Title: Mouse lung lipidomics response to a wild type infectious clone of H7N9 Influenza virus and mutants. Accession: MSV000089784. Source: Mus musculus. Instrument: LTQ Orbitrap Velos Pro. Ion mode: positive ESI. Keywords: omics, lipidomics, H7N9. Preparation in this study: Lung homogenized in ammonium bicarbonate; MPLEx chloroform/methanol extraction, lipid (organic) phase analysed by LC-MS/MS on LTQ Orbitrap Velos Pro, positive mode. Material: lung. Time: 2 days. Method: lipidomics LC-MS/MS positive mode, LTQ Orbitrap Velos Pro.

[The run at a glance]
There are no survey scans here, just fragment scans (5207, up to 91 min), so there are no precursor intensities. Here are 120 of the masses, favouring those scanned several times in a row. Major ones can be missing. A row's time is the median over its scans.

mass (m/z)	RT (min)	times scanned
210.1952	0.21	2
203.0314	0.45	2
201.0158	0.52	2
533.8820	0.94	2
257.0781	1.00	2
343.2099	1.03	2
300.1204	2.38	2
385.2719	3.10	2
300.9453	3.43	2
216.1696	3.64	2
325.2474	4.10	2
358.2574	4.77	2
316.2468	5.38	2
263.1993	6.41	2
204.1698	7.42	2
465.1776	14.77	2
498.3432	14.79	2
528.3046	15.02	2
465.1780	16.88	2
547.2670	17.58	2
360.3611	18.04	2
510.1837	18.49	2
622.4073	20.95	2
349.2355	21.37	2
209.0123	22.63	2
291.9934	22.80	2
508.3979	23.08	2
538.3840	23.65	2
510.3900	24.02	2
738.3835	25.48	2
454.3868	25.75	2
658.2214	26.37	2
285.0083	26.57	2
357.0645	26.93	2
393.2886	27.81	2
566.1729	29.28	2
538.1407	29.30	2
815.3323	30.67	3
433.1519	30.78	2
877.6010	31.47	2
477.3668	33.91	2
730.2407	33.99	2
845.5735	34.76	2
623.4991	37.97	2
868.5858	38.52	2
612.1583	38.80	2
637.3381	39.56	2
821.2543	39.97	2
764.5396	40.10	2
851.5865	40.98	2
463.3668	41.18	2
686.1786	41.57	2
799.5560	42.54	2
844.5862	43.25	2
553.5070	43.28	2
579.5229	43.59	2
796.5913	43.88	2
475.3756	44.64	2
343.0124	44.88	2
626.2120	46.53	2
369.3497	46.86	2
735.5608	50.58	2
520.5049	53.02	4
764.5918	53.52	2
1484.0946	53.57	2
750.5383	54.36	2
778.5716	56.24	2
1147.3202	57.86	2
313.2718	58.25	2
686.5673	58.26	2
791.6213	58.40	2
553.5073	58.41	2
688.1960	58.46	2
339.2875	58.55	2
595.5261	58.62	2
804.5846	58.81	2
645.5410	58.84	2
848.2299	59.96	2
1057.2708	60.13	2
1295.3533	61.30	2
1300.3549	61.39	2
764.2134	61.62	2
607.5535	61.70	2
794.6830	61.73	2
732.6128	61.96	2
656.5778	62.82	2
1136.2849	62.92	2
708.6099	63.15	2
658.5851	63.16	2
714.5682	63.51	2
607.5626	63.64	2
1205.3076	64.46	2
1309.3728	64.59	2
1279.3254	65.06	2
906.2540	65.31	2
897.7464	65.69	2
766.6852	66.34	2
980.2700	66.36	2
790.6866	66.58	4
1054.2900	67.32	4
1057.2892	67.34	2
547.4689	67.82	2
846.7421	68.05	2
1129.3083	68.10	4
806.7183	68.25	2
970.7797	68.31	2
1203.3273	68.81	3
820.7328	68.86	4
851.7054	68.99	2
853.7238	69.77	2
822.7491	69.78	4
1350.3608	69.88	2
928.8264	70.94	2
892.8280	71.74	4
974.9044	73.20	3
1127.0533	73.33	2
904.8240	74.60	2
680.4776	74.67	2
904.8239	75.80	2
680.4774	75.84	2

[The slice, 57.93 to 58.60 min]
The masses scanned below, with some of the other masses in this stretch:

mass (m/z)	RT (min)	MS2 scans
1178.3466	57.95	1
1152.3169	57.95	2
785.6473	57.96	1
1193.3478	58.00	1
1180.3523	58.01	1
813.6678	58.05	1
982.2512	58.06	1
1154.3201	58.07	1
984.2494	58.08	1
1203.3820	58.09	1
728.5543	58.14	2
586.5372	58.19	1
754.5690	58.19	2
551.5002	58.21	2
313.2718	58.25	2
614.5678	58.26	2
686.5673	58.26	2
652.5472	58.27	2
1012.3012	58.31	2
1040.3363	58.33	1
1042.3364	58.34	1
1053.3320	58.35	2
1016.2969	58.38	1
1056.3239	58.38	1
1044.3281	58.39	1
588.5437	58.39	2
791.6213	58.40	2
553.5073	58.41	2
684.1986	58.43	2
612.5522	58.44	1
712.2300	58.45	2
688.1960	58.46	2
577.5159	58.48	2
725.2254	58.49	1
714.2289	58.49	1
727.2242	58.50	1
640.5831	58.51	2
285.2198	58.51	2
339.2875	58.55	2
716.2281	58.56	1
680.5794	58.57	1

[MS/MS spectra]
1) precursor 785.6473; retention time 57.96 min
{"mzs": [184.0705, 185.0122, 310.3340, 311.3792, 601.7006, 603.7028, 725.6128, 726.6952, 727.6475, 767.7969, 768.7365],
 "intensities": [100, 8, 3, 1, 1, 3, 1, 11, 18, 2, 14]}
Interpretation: Tentative composition C45H90N2O6P+.

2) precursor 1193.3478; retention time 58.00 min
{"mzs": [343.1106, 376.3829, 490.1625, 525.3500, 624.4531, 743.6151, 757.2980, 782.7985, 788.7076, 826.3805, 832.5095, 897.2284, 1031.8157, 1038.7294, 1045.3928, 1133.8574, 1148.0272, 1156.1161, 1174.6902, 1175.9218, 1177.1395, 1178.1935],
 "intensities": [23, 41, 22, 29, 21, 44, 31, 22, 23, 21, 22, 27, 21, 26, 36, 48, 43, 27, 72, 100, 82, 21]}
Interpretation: Tentative composition C54H65O30+. Some main peaks are unassigned, so the spectrum may be mixed.

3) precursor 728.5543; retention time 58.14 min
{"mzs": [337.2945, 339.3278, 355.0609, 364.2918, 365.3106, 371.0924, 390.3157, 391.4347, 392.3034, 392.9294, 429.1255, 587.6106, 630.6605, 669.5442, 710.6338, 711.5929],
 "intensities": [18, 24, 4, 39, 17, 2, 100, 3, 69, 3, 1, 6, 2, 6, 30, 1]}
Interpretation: Ion C41H79NO7P+, likely [M+H]+ of C41H78NO7P; structure open. Estimated probability 0.93. Class: Glycerophospholipids. A better scan would help confirm this.
Annotated peaks:
m/z 390.3157 C28H40N+

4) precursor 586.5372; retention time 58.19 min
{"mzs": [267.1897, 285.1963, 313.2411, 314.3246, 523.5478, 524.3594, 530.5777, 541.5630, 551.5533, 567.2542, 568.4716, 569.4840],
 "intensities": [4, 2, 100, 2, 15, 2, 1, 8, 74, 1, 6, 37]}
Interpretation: Tentative composition C35H72NO5+. A better scan would help confirm this.

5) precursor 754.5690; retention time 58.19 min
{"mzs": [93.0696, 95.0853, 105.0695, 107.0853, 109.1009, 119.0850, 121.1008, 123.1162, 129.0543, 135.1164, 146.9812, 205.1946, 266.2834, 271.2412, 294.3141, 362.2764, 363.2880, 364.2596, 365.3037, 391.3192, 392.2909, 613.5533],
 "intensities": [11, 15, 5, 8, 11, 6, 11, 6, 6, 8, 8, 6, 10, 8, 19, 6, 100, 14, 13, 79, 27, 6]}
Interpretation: Lipid PE O-38:4 (C43H80NO7P, [M+H]+); chains and positions are not fixed. Estimated probability 0.98.
Annotated peaks:
m/z 93.0696 C7H9+
m/z 95.0853 C7H11+
m/z 105.0695 C8H9+
m/z 107.0853 C8H11+
m/z 109.1009 C8H13+
m/z 119.0850 C9H11+
m/z 121.1008 C9H13+
m/z 123.1162 C9H15+
m/z 129.0543 C6H9O3+
m/z 135.1164 C10H15+
m/z 205.1946 C15H25+
m/z 266.2834 C18H36N+
m/z 271.2412 C20H31+
m/z 294.3141 C20H40N+
m/z 363.2880 C23H39O3+
m/z 364.2596 C18H39NO4P+
m/z 365.3037 C23H41O3+
m/z 391.3192 C25H43O3+
m/z 392.2909 C20H43NO4P+
m/z 613.5533 C41H73O3+

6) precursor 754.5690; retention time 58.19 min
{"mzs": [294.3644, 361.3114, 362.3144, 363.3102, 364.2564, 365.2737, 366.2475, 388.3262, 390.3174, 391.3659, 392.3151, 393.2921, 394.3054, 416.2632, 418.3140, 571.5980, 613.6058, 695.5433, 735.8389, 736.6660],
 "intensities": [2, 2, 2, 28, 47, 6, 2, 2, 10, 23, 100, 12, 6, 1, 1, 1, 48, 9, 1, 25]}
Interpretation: The ion is C43H81NO7P+. A better scan would help confirm this.

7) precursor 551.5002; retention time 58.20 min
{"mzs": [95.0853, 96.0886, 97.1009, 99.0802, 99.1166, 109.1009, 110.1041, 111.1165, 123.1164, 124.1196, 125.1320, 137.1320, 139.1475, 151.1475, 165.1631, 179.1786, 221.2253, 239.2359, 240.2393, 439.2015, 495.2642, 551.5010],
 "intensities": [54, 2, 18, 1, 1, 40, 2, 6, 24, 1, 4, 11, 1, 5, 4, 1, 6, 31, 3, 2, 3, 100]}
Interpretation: The ion is C35H67O4+. Estimated probability 1.00. Class: Glycerolipids.
Annotated peaks:
m/z 95.0853 C7H11+
m/z 97.1009 C7H13+
m/z 109.1009 C8H13+
m/z 111.1165 C8H15+
m/z 123.1164 C9H15+
m/z 125.1320 C9H17+
m/z 137.1320 C10H17+
m/z 151.1475 C11H19+
m/z 165.1631 C12H21+
m/z 221.2253 C16H29+
m/z 239.2359 C16H31O+
m/z 551.5010 C35H67O4+ precursor

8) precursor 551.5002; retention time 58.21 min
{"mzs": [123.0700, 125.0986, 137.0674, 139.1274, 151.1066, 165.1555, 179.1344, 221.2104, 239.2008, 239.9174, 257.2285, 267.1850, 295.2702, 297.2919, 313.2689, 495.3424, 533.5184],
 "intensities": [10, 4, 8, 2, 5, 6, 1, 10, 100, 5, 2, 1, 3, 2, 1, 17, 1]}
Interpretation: The ion is C35H67O4+. Estimated probability 0.98. Class: Glycerolipids. A better scan would help confirm this.
Annotated peaks:
m/z 239.2008 C15H27O2+

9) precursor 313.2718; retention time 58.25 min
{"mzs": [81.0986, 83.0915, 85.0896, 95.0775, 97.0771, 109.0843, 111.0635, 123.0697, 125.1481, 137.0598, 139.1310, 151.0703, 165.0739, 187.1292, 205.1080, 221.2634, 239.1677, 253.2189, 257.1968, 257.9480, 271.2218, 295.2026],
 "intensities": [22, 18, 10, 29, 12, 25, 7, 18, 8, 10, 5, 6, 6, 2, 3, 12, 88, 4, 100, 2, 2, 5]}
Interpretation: Tentative composition C19H37O3+. A better scan would help confirm this. Some main peaks are unassigned, so the spectrum may be mixed.

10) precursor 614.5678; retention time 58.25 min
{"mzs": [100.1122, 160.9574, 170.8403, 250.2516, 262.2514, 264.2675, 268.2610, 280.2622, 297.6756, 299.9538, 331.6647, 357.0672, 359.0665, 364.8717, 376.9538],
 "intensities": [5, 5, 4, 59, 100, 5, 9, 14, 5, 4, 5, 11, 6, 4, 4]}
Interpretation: Tentative composition C37H76NO5+. A better scan would help confirm this. Estimated probability 0.74.
Annotated peaks:
m/z 250.2516 C17H32N+
m/z 262.2514 C18H32N+
m/z 264.2675 C18H34N+
m/z 268.2610 C17H34NO+
m/z 280.2622 C18H34NO+

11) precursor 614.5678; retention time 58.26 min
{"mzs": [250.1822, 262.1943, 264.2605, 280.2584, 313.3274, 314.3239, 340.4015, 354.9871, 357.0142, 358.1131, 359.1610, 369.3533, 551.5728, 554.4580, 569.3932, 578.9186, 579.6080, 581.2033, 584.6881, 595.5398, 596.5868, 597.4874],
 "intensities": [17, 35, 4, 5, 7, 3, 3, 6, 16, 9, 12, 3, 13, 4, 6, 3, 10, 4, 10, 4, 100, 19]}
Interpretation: Tentative composition C37H76NO5+. A better scan would help confirm this. Some main peaks are unassigned, so the spectrum may be mixed.

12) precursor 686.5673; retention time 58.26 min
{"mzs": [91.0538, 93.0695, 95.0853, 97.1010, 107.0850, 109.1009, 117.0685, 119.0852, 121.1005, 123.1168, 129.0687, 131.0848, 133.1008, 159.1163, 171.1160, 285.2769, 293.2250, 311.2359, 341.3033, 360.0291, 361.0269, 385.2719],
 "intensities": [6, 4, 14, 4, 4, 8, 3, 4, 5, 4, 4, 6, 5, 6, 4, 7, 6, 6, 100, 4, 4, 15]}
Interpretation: Lipid DG 18:0_22:6 (C43H72O5, [M+NH4]+), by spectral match. Chain lengths come from the fragments; sn-positions and double-bond positions are open. Class: diacylglycerol.
Annotated peaks:
m/z 91.0538 C7H7+
m/z 93.0695 C7H9+
m/z 95.0853 C7H11+
m/z 97.1010 C7H13+
m/z 107.0850 C8H11+
m/z 109.1009 C8H13+
m/z 117.0685 C9H9+
m/z 119.0852 C9H11+
m/z 121.1005 C9H13+
m/z 123.1168 C9H15+
m/z 129.0687 C10H9+
m/z 131.0848 C10H11+
m/z 133.1008 C10H13+
m/z 159.1163 C12H15+
m/z 171.1160 C13H15+
m/z 285.2769 C18H37O2+
m/z 293.2250 C22H29+
m/z 311.2359 C22H31O+
m/z 341.3033 C21H41O3+
m/z 385.2719 C25H37O3+

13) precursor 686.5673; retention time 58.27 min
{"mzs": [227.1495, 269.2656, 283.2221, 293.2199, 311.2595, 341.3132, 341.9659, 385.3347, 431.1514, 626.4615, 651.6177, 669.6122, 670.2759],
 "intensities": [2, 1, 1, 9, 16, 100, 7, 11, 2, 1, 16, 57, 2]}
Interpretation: The ion is C43H76NO5+. A better scan would help confirm this. Some main peaks are unassigned, so the spectrum may be mixed.

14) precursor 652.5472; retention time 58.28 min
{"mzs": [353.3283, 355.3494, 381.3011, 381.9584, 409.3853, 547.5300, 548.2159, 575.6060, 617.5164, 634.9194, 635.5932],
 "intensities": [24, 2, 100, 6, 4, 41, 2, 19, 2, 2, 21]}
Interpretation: The ion is C39H74NO6+. A better scan would help confirm this.

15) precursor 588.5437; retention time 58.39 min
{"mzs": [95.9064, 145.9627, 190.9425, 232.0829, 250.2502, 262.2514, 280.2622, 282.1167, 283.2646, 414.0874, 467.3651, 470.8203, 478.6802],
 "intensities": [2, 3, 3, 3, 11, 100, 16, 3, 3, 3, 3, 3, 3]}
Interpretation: Formula candidates: C35H75NO3P+, score 0.13. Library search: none.

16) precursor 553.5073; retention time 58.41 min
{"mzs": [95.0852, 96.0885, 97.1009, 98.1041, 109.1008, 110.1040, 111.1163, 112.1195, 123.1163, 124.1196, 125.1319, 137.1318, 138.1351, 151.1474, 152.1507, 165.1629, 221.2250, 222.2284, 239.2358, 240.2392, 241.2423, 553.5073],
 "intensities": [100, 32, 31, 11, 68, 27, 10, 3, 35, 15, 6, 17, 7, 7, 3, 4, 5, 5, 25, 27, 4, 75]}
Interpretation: Low-mass fragments fit 151.1474 C11H19+, 137.1318 C10H17+, 125.1319 C9H17+, 123.1163 C9H15+, 111.1163 C8H15+, 109.1008 C8H13+, 97.1009 C7H13+, 95.0852 C7H11+. No confident formula. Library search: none.

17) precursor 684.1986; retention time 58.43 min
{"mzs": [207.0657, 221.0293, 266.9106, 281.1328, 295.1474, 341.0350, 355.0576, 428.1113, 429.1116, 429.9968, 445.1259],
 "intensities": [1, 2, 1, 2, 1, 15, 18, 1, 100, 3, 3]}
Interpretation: Reads as siloxane background ion. A better scan would help confirm this. Estimated probability 0.93.

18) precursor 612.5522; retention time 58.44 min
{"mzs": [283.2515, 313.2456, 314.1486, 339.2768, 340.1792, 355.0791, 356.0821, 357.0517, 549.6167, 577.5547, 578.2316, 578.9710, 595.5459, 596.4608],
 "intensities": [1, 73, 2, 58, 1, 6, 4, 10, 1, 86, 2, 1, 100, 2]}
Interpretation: Tentative composition C37H74NO5+. A better scan would help confirm this. Some main peaks are unassigned, so the spectrum may be mixed.

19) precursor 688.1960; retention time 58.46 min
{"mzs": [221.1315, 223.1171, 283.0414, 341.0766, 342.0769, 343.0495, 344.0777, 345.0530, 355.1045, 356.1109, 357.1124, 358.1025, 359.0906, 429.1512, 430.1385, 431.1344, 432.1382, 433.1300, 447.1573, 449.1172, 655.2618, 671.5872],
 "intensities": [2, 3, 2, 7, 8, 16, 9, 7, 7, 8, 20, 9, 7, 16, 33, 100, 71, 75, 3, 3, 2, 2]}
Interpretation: Formula candidates: C29H39NO16P+, score 0.17. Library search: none.

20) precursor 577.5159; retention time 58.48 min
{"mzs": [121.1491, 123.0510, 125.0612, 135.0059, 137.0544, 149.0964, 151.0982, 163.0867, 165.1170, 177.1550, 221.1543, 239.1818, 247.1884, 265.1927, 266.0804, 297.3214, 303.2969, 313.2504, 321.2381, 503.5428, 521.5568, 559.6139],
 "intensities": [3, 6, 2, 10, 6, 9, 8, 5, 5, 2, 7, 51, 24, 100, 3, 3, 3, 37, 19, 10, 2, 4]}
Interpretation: Ion C37H69O4+, likely [M+H-H2O]+ of C37H70O5; structure open. Estimated probability 0.88. Class: Glycerolipids. A better scan would help confirm this.
Annotated peaks:
m/z 149.0964 C10H13O+
m/z 247.1884 C13H27O4+
m/z 265.1927 C20H25+
m/z 313.2504 C22H33O+

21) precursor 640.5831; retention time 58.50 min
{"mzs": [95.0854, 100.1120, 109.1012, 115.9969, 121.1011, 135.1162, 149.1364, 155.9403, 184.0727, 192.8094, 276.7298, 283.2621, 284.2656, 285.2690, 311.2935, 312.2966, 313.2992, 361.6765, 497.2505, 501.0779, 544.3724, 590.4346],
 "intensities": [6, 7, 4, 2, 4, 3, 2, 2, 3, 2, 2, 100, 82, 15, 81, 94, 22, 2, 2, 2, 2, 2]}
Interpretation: Tentative composition C39H78NO5+.

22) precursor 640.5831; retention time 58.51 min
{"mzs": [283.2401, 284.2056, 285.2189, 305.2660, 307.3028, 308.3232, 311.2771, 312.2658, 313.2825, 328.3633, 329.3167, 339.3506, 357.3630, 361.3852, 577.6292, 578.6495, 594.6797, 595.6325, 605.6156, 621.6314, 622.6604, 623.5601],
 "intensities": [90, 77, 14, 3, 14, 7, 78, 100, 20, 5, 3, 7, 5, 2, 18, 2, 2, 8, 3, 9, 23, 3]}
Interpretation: Tentative composition C39H78NO5+.

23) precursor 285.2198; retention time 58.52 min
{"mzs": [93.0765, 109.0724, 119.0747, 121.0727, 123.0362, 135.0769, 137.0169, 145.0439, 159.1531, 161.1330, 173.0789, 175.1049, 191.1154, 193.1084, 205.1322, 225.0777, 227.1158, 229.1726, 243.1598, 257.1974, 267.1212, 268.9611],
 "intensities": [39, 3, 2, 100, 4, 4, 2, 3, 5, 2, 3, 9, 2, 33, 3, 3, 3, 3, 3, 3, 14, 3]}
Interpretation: The ion is C20H29O+. A better scan would help confirm this. Some main peaks are unassigned, so the spectrum may be mixed.

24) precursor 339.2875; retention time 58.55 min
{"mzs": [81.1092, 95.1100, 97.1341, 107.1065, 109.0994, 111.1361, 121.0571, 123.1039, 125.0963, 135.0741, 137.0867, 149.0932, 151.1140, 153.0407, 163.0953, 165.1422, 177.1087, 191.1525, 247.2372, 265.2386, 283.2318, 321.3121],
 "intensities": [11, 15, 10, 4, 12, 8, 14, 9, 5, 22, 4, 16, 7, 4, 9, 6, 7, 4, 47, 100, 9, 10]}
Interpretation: The ion is C21H39O3+. A better scan would help confirm this. Some main peaks are unassigned, so the spectrum may be mixed.

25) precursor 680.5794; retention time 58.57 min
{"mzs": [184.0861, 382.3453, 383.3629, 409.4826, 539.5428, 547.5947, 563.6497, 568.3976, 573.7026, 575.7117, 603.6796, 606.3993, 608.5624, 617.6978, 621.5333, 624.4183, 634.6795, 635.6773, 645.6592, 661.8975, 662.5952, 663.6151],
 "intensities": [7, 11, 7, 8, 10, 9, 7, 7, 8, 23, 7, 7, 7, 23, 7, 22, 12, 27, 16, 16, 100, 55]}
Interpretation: Reads as inorganic or metal-containing ion. Estimated probability 0.65.

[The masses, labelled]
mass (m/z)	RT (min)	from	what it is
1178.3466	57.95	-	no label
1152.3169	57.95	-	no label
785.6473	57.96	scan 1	tentatively C45H90N2O6P+
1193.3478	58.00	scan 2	tentatively C54H65O30+ (the spectrum may be mixed)
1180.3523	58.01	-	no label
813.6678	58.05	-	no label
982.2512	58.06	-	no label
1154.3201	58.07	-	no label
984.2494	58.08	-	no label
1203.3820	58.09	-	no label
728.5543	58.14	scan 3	probably C41H78NO7P [M+H]+
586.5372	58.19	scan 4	tentatively C35H72NO5+
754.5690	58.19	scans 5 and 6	PE O-38:4, C43H80NO7P [M+H]+
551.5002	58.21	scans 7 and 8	C35H67O4+
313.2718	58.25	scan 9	tentatively C19H37O3+ (the spectrum may be mixed)
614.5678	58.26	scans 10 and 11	tentatively C37H76NO5+
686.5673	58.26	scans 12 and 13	putatively DG 18:0_22:6, C43H72O5 [M+NH4]+
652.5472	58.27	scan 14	probably C39H74NO6+
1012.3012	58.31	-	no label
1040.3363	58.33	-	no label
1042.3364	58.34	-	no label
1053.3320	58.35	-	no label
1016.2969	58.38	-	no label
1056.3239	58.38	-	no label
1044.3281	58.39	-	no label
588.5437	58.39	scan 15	no label
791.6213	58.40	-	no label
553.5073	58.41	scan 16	no label
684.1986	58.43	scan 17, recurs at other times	probably a siloxane background ion (perhaps background, or a peak's tail)
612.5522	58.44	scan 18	tentatively C37H74NO5+ (the spectrum may be mixed)
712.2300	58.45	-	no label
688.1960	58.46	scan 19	no label
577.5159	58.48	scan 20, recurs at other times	probably C37H70O5 [M+H-H2O]+ (perhaps background, or a peak's tail)
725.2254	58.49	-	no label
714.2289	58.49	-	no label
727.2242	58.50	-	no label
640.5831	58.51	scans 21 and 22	tentatively C39H78NO5+
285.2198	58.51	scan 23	probably C20H29O+ (the spectrum may be mixed)
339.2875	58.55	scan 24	probably C21H39O3+ (the spectrum may be mixed)
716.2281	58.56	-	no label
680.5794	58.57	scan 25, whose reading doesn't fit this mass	no label